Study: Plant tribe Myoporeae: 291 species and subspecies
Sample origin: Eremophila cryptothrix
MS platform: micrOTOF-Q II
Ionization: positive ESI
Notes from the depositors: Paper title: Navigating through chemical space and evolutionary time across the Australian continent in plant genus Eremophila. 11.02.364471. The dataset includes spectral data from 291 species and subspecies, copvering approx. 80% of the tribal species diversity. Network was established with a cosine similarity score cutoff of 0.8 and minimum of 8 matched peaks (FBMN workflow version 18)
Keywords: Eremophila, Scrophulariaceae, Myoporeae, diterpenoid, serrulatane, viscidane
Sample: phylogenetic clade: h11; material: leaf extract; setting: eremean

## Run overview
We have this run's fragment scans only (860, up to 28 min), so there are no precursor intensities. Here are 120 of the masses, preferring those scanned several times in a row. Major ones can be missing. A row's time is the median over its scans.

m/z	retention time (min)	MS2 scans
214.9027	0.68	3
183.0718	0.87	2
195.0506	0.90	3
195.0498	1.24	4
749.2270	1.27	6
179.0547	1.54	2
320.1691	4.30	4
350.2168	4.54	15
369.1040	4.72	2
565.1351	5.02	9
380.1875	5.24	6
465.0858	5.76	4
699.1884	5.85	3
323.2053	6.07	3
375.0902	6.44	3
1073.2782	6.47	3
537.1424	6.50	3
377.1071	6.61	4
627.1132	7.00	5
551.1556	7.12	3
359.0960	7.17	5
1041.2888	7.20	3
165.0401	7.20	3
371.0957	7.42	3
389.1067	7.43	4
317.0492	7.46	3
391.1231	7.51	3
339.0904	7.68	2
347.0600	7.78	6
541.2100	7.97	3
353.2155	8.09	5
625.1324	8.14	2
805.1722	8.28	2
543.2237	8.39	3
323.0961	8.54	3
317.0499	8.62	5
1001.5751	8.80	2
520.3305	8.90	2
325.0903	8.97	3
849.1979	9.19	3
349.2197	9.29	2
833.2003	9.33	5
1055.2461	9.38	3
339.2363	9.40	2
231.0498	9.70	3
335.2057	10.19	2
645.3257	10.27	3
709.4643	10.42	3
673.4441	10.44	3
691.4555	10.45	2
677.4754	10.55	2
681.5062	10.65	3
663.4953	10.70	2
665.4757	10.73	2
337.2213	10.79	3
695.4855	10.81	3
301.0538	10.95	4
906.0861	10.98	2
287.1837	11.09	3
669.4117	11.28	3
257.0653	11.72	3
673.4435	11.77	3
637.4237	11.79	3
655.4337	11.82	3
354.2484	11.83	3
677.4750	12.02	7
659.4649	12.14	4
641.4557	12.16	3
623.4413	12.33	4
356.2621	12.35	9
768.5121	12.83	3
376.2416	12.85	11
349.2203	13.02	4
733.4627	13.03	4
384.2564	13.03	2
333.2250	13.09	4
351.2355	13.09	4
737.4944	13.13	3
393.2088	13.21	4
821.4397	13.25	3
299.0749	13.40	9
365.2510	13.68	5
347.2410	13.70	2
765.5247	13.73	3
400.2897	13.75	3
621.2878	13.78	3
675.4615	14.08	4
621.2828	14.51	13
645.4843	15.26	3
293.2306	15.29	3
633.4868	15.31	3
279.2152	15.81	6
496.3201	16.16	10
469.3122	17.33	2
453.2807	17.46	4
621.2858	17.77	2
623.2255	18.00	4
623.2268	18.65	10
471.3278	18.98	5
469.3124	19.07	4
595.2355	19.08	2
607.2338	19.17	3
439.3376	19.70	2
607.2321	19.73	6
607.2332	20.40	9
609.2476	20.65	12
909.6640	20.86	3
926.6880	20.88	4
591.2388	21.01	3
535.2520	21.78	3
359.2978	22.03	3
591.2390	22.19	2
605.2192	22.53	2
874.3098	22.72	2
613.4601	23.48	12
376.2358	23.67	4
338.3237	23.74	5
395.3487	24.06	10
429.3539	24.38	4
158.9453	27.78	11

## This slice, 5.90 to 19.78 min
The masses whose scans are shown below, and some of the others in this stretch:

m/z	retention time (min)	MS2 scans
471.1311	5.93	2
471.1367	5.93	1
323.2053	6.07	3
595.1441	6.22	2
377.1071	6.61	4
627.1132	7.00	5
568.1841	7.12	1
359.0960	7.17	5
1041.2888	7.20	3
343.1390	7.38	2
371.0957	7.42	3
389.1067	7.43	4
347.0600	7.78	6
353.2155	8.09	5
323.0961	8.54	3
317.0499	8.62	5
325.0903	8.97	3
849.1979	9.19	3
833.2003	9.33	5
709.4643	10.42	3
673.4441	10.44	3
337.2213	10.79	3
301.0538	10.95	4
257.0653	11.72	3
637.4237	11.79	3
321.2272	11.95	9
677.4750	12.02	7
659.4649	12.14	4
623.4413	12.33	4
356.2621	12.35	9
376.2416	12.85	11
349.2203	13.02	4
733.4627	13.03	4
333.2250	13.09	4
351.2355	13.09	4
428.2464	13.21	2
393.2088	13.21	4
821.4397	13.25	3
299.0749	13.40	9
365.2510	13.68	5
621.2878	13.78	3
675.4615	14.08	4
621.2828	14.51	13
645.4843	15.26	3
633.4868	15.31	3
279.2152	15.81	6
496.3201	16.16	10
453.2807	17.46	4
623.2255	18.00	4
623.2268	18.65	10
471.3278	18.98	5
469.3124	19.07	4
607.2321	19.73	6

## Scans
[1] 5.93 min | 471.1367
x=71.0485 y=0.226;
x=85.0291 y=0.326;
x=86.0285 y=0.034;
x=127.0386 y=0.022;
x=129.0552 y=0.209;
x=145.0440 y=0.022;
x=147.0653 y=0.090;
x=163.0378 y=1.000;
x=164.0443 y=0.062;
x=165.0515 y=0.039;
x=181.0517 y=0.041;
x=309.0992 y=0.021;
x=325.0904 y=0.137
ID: Likely metal adduct ion. Confidence 0.58.

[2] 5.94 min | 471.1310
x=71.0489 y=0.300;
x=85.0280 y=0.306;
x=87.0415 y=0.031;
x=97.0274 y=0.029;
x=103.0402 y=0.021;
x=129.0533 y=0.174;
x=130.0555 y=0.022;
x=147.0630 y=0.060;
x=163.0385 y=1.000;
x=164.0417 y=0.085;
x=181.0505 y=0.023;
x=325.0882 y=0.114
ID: Likely metal adduct ion. Confidence 0.58.

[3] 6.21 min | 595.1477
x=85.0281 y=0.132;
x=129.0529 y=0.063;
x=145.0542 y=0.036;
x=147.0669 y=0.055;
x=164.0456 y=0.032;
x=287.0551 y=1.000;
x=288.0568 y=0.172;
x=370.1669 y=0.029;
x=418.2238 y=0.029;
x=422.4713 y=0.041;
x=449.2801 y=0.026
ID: [M+H]+ of C30H26O13; a weak lead is Tiliroside, O=C(C=Cc1ccc(O)cc1)OCC1OC(Oc2c(-c3ccc(O)cc3)oc3cc(O)cc(O)c3c2=O)C(O)C(O)C1O or something close to it. Confidence 0.65. Likely class: Flavonoids.
Candidates for C30H26O13 [M+H]+, with the chance of each:
  Tiliroside, O=C(C=Cc1ccc(O)cc1)OCC1OC(Oc2c(-c3ccc(O)cc3)oc3cc(O)cc(O)c3c2=O)C(O)C(O)C1O, p=0.38
  other, p=0.62
Assigned peaks:
  85.0281 = C4H5O2+
  129.0529 = C6H9O3+
  147.0669 = C6H11O4+
  287.0551 = C15H11O6+

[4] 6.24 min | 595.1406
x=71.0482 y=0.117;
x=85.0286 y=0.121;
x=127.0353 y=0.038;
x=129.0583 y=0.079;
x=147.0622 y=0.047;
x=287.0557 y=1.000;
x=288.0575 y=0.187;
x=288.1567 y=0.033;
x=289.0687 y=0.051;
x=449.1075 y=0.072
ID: Ion C30H27O13+, likely [M+H]+ of C30H26O13; structure open. Confidence 0.71. Likely class: Flavonoids.
Candidates for C30H26O13 [M+H]+, with the chance of each:
  Tiliroside, O=C(C=Cc1ccc(O)cc1)OCC1OC(Oc2c(-c3ccc(O)cc3)oc3cc(O)cc(O)c3c2=O)C(O)C(O)C1O, p=0.10
  buddlenoid A, O=C(C=Cc1ccc(O)cc1)OCC1OC(Oc2cc(O)c3c(=O)c(O)c(-c4ccc(O)cc4)oc3c2)C(O)C(O)C1O, p=0.05
  O=C(C=Cc1ccc(O)cc1)OCC1OC(Oc2cc3c(O)cc(=O)cc-3oc2-c2ccc(O)c(O)c2)C(O)C(O)C1O, p=0.04
  7-O-(4-Hydroxycinnamoyl) astragalin, O=C(C=Cc1ccc(O)cc1)Oc1cc(O)c2c(=O)c(OC3OC(CO)C(O)C(O)C3O)c(-c3ccc(O)cc3)oc2c1, p=0.03
  other, p=0.78
Assigned peaks:
  71.0482 = C4H7O+
  85.0286 = C4H5O2+
  287.0557 = C15H11O6+
  289.0687 = C15H13O6+
  449.1075 = C21H21O11+

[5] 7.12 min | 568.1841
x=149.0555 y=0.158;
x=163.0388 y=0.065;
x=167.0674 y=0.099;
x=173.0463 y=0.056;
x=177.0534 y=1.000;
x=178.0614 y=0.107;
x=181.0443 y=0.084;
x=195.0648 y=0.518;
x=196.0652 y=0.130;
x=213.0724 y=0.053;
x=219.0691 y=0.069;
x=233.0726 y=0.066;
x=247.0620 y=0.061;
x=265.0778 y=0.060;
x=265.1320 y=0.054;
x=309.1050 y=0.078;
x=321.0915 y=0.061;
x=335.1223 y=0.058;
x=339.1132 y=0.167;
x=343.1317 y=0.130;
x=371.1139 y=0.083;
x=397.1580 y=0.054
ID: Ion C22H34NO16+, likely [M+NH4]+ of C22H30O16; structure open. This scan alone may not settle the call. Confidence 0.81.
Assigned peaks:
  163.0388 = C9H7O3+
  177.0534 = C10H9O3+
  195.0648 = C10H11O4+

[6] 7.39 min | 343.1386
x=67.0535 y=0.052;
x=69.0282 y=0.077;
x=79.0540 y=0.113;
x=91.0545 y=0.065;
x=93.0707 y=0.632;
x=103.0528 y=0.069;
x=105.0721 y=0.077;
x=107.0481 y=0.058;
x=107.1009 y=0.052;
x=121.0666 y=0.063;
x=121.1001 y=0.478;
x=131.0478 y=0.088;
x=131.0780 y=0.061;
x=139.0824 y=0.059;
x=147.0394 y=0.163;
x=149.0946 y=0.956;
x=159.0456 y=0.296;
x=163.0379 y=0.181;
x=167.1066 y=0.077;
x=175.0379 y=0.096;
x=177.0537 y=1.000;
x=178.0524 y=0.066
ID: Tentative composition C16H23O8+. Confidence 0.71.
Assigned peaks:
  67.0535 = C5H7+
  79.0540 = C6H7+
  91.0545 = C7H7+
  93.0707 = C7H9+
  103.0528 = C8H7+
  107.0481 = C7H7O+
  121.1001 = C9H13+
  131.0478 = C9H7O+
  149.0946 = C10H13O+
  159.0456 = C10H7O2+
  163.0379 = C9H7O3+
  167.1066 = C10H15O2+
  175.0379 = C10H7O3+
  177.0537 = C10H9O3+

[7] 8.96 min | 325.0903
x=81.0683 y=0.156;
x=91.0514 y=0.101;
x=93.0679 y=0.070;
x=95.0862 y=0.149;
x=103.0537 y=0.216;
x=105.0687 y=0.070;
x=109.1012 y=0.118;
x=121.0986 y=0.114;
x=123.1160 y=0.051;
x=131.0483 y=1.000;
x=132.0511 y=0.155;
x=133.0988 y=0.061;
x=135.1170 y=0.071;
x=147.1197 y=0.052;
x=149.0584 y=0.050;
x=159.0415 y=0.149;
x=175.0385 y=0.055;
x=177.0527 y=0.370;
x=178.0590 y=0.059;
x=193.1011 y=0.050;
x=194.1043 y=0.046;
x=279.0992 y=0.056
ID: The ion is C15H17O8+. Confidence 0.97.
Assigned peaks:
  81.0683 = C6H9+
  93.0679 = C7H9+
  95.0862 = C7H11+
  103.0537 = C8H7+
  105.0687 = C8H9+
  109.1012 = C8H13+
  131.0483 = C9H7O+
  149.0584 = C9H9O2+
  175.0385 = C10H7O3+
  177.0527 = C10H9O3+

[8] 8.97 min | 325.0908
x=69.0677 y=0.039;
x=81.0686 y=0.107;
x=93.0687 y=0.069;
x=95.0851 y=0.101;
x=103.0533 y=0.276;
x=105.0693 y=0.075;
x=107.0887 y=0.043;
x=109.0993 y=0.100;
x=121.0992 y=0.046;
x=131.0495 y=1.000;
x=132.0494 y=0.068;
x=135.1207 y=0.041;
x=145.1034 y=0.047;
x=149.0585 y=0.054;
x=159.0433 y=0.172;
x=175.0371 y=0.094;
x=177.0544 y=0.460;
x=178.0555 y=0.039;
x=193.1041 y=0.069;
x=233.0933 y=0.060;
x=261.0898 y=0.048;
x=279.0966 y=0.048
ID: Ion C15H17O8+, likely [M+H]+ of C15H16O8; structure open. Confidence 0.71.
Assigned peaks:
  81.0686 = C6H9+
  93.0687 = C7H9+
  95.0851 = C7H11+
  103.0533 = C8H7+
  105.0693 = C8H9+
  109.0993 = C8H13+
  121.0992 = C9H13+
  131.0495 = C9H7O+
  149.0585 = C9H9O2+
  159.0433 = C10H7O2+
  175.0371 = C10H7O3+
  177.0544 = C10H9O3+

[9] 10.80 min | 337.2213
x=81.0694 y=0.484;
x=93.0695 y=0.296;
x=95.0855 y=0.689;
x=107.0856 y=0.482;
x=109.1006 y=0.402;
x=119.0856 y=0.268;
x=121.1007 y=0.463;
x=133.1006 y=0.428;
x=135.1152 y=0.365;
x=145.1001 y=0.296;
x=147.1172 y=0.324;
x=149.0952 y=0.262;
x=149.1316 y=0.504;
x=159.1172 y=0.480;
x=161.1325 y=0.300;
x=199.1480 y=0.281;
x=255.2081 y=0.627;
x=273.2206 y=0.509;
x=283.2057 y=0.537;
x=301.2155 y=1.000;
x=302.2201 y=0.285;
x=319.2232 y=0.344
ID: Tentative composition C17H29N4O3+. The call may need more than this one scan. Confidence 0.55.
Assigned peaks:
  81.0694 = C6H9+
  93.0695 = C7H9+
  95.0855 = C7H11+
  107.0856 = C8H11+
  109.1006 = C8H13+
  119.0856 = C9H11+
  121.1007 = C9H13+
  133.1006 = C10H13+
  135.1152 = C10H15+
  145.1001 = C11H13+
  147.1172 = C11H15+
  149.0952 = C10H13O+
  149.1316 = C11H17+
  159.1172 = C12H15+
  161.1325 = C12H17+
  199.1480 = C15H19+
  255.2081 = C14H27N2O2+ (loss of C3H2N2O)

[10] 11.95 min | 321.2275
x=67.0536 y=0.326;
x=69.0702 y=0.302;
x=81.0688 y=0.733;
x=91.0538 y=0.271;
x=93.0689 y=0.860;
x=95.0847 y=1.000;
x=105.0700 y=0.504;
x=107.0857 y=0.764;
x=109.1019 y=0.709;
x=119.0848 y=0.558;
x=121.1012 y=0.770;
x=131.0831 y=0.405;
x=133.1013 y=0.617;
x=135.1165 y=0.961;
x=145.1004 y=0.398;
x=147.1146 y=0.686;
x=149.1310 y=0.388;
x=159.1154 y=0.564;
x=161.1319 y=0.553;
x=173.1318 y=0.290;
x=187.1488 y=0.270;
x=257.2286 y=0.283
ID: Tentative composition C16H33O6+. The call may need more than this one scan. Confidence 0.54.
Assigned peaks:
  67.0536 = C5H7+
  69.0702 = C5H9+
  81.0688 = C6H9+
  91.0538 = C7H7+
  93.0689 = C7H9+
  95.0847 = C7H11+
  105.0700 = C8H9+
  107.0857 = C8H11+
  109.1019 = C8H13+
  119.0848 = C9H11+
  121.1012 = C9H13+
  133.1013 = C10H13+
  135.1165 = C10H15+
  145.1004 = C11H13+
  149.1310 = C11H17+
  159.1154 = C12H15+
  161.1319 = C12H17+
  173.1318 = C13H17+
  187.1488 = C14H19+

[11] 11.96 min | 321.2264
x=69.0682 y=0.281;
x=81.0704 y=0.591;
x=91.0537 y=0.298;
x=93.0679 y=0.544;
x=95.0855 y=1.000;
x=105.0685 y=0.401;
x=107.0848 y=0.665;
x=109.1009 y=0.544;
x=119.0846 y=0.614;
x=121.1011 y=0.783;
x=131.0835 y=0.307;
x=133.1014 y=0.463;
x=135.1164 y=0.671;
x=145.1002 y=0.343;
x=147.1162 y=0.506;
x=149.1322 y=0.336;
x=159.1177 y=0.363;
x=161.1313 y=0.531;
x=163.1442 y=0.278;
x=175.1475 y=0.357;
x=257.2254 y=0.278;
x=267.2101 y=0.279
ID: Tentative composition C16H33O6+. The call may need more than this one scan. Confidence 0.62.
Assigned peaks:
  69.0682 = C5H9+
  81.0704 = C6H9+
  91.0537 = C7H7+
  93.0679 = C7H9+
  95.0855 = C7H11+
  105.0685 = C8H9+
  107.0848 = C8H11+
  109.1009 = C8H13+
  119.0846 = C9H11+
  121.1011 = C9H13+
  133.1014 = C10H13+
  135.1164 = C10H15+
  145.1002 = C11H13+
  147.1162 = C11H15+
  149.1322 = C11H17+
  159.1177 = C12H15+
  161.1313 = C12H17+
  175.1475 = C13H19+

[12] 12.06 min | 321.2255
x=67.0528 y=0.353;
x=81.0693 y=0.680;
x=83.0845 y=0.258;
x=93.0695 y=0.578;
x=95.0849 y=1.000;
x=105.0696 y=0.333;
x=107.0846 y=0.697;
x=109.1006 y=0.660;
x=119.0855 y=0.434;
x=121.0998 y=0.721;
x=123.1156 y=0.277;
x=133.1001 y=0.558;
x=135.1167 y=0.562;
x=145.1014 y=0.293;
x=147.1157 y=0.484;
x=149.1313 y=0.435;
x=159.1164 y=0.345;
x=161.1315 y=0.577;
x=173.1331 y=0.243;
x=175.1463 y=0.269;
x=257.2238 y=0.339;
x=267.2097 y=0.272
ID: Tentative composition C16H33O6+. The call may need more than this one scan. Confidence 0.61.
Assigned peaks:
  67.0528 = C5H7+
  81.0693 = C6H9+
  83.0845 = C6H11+
  93.0695 = C7H9+
  95.0849 = C7H11+
  105.0696 = C8H9+
  107.0846 = C8H11+
  109.1006 = C8H13+
  119.0855 = C9H11+
  121.0998 = C9H13+
  123.1156 = C9H15+
  133.1001 = C10H13+
  135.1167 = C10H15+
  145.1014 = C11H13+
  147.1157 = C11H15+
  149.1313 = C11H17+
  159.1164 = C12H15+
  161.1315 = C12H17+
  173.1331 = C13H17+
  175.1463 = C13H19+

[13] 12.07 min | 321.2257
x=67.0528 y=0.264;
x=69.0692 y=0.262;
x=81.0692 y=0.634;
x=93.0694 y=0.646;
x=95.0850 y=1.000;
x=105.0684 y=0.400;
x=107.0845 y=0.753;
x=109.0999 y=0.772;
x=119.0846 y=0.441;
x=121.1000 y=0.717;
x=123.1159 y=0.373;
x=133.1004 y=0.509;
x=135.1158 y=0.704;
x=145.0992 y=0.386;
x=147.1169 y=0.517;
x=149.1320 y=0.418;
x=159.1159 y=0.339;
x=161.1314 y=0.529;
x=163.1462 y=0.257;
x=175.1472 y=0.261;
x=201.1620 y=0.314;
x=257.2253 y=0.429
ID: Tentative composition C16H33O6+. The call may need more than this one scan. Confidence 0.62.
Assigned peaks:
  67.0528 = C5H7+
  69.0692 = C5H9+
  81.0692 = C6H9+
  93.0694 = C7H9+
  95.0850 = C7H11+
  105.0684 = C8H9+
  107.0845 = C8H11+
  109.0999 = C8H13+
  119.0846 = C9H11+
  121.1000 = C9H13+
  123.1159 = C9H15+
  133.1004 = C10H13+
  135.1158 = C10H15+
  145.0992 = C11H13+
  147.1169 = C11H15+
  149.1320 = C11H17+
  159.1159 = C12H15+
  161.1314 = C12H17+
  163.1462 = C12H19+
  175.1472 = C13H19+
  201.1620 = C15H21+

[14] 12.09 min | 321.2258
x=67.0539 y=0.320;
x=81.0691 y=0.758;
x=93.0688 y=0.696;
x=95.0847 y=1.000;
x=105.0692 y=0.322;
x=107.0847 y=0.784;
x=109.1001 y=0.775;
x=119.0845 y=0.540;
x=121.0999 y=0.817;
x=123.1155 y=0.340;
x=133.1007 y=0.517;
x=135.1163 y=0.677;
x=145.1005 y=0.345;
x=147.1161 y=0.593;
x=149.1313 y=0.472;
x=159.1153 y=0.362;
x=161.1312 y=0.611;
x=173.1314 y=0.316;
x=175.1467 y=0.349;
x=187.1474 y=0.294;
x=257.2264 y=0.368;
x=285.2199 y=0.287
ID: Tentative composition C16H33O6+. The call may need more than this one scan. Confidence 0.66.
Assigned peaks:
  67.0539 = C5H7+
  81.0691 = C6H9+
  93.0688 = C7H9+
  95.0847 = C7H11+
  105.0692 = C8H9+
  107.0847 = C8H11+
  109.1001 = C8H13+
  119.0845 = C9H11+
  121.0999 = C9H13+
  123.1155 = C9H15+
  133.1007 = C10H13+
  135.1163 = C10H15+
  145.1005 = C11H13+
  147.1161 = C11H15+
  149.1313 = C11H17+
  159.1153 = C12H15+
  161.1312 = C12H17+
  173.1314 = C13H17+
  175.1467 = C13H19+
  187.1474 = C14H19+

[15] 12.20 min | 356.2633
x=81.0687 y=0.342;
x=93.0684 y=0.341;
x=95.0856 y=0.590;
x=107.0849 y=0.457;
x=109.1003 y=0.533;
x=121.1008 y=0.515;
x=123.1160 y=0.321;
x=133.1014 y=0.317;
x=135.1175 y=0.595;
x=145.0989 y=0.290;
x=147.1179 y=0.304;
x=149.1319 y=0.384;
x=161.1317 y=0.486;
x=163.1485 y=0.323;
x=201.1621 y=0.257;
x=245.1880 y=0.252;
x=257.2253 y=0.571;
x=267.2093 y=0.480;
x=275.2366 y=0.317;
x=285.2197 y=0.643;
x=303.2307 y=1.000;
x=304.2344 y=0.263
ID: Tentative composition C16H38NO7+. The call may need more than this one scan. Confidence 0.62.
Candidates for C16H34O7 [M+NH4]+, with the chance of each:
  CC(C)(C)OCCOCCOCCOCCOCCOCCO, p=0.34
  other, p=0.66
Assigned peaks:
  81.0687 = C6H9+
  93.0684 = C7H9+
  95.0856 = C7H11+
  107.0849 = C8H11+
  109.1003 = C8H13+
  121.1008 = C9H13+
  123.1160 = C9H15+
  133.1014 = C10H13+
  135.1175 = C10H15+
  147.1179 = C11H15+
  149.1319 = C11H17+
  161.1317 = C12H17+
  163.1485 = C12H19+

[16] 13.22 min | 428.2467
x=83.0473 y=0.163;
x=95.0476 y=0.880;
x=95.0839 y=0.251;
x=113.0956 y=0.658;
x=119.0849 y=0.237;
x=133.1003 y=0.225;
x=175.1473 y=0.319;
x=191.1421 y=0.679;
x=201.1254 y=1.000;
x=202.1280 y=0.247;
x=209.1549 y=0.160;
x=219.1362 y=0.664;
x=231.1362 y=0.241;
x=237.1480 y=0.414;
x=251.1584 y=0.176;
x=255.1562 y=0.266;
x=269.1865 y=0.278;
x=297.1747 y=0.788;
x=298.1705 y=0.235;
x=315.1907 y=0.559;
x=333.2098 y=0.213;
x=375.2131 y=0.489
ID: Tentative composition C18H38NO10+. The call may need more than this one scan. Confidence 0.59.
Assigned peaks:
  83.0473 = C5H7O+
  95.0476 = C6H7O+
  95.0839 = C7H11+
  113.0956 = C7H13O+
  119.0849 = C9H11+
  133.1003 = C10H13+
  175.1473 = C13H19+
  191.1421 = C13H19O+
  201.1254 = C14H17O+
  209.1549 = C13H21O2+
  219.1362 = C14H19O2+
  231.1362 = C15H19O2+

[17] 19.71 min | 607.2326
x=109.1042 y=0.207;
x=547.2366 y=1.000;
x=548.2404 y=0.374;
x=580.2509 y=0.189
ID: Tentative composition C28H40NaO13+. This scan alone may not settle the call.

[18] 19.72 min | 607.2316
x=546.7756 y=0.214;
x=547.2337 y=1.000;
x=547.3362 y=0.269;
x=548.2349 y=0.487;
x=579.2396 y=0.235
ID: Tentative composition C28H40NaO13+. This scan alone may not settle the call.

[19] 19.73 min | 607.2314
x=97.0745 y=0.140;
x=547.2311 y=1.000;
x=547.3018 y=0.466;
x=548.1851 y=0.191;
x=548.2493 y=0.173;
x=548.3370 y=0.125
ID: Tentative composition C28H40NaO13+. This scan alone may not settle the call.

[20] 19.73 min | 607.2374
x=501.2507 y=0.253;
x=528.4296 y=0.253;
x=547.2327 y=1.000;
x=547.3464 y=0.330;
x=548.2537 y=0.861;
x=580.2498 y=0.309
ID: Tentative composition C28H40NaO13+. This scan alone may not settle the call.

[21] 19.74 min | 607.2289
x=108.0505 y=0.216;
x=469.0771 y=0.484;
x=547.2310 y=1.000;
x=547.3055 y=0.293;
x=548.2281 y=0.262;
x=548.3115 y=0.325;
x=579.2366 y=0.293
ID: Tentative composition C28H40NaO13+. This scan alone may not settle the call.

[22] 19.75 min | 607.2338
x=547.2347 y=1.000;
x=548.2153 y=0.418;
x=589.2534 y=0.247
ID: Tentative composition C28H40NaO13+. This scan alone may not settle the call.

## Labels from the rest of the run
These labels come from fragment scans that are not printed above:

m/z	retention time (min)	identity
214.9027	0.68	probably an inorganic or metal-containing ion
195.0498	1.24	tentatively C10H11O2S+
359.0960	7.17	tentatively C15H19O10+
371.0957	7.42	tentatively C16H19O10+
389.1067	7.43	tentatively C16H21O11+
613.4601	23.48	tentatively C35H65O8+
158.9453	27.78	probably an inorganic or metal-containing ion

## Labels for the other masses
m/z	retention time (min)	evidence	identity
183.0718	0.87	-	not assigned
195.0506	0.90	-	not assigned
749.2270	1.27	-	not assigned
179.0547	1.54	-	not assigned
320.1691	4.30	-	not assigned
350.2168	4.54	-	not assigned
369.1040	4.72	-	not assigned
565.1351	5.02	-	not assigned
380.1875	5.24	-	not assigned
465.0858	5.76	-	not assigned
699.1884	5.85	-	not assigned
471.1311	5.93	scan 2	probably a metal adduct ion
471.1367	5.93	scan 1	probably a metal adduct ion
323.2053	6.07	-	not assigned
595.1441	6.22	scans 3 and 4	tentatively Tiliroside or an isomer, C30H26O13 [M+H]+
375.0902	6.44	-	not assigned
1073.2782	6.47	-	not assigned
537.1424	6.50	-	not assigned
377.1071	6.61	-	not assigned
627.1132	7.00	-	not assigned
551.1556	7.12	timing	probably [M+H]+ of the molecule that gives 568.1841 (C22H30O16)
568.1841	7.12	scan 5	probably C22H30O16 [M+NH4]+
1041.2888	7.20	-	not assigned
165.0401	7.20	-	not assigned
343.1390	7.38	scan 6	tentatively C16H23O8+
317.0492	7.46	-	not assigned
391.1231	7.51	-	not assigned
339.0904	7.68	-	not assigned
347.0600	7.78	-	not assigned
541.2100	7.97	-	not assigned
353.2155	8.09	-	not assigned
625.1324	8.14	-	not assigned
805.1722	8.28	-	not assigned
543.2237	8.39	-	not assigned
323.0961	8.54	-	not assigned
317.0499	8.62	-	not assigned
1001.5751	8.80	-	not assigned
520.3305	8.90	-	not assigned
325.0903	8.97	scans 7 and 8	probably C15H16O8 [M+H]+
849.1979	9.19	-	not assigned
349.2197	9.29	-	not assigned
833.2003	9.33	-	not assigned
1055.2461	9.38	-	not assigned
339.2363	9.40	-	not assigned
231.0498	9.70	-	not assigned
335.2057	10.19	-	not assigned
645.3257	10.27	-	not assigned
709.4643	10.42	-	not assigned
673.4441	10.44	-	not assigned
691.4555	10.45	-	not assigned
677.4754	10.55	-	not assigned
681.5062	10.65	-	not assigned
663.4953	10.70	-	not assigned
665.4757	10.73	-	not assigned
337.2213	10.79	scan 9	tentatively C17H29N4O3+
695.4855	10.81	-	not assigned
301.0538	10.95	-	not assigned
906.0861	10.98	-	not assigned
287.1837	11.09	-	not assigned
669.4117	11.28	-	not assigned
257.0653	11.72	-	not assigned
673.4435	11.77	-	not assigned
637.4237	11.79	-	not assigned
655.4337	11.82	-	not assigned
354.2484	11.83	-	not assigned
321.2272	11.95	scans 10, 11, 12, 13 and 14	tentatively C16H33O6+
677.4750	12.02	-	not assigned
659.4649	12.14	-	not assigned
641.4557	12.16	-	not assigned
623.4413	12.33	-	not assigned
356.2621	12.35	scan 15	tentatively C16H38NO7+
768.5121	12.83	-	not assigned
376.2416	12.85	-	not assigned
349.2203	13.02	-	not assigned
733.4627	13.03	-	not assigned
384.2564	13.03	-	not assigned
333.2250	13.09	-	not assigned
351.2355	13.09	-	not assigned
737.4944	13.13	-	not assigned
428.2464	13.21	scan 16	tentatively C18H38NO10+
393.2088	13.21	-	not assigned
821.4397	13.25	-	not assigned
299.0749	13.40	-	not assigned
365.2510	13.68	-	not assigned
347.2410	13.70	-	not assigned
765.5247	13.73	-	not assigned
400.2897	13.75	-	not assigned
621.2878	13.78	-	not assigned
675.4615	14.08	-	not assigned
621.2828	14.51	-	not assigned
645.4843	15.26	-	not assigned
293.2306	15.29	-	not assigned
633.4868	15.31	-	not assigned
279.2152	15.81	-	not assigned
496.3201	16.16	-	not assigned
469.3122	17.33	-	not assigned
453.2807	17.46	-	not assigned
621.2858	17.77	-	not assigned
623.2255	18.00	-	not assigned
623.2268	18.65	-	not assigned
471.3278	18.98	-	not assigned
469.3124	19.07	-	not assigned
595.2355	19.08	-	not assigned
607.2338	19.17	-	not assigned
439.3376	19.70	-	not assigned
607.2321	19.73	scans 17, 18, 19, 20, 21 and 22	tentatively C28H40NaO13+
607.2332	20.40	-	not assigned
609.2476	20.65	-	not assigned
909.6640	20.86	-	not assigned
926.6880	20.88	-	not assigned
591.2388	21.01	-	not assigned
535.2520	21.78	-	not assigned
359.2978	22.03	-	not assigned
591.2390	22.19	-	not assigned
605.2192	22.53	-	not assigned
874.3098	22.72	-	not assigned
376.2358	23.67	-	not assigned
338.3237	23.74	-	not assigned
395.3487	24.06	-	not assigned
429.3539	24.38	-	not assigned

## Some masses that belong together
- At 7.12 min, 2 masses probably come from one molecule, C22H30O16: 568.1841 [M+NH4]+ and 551.1556 [M+H]+.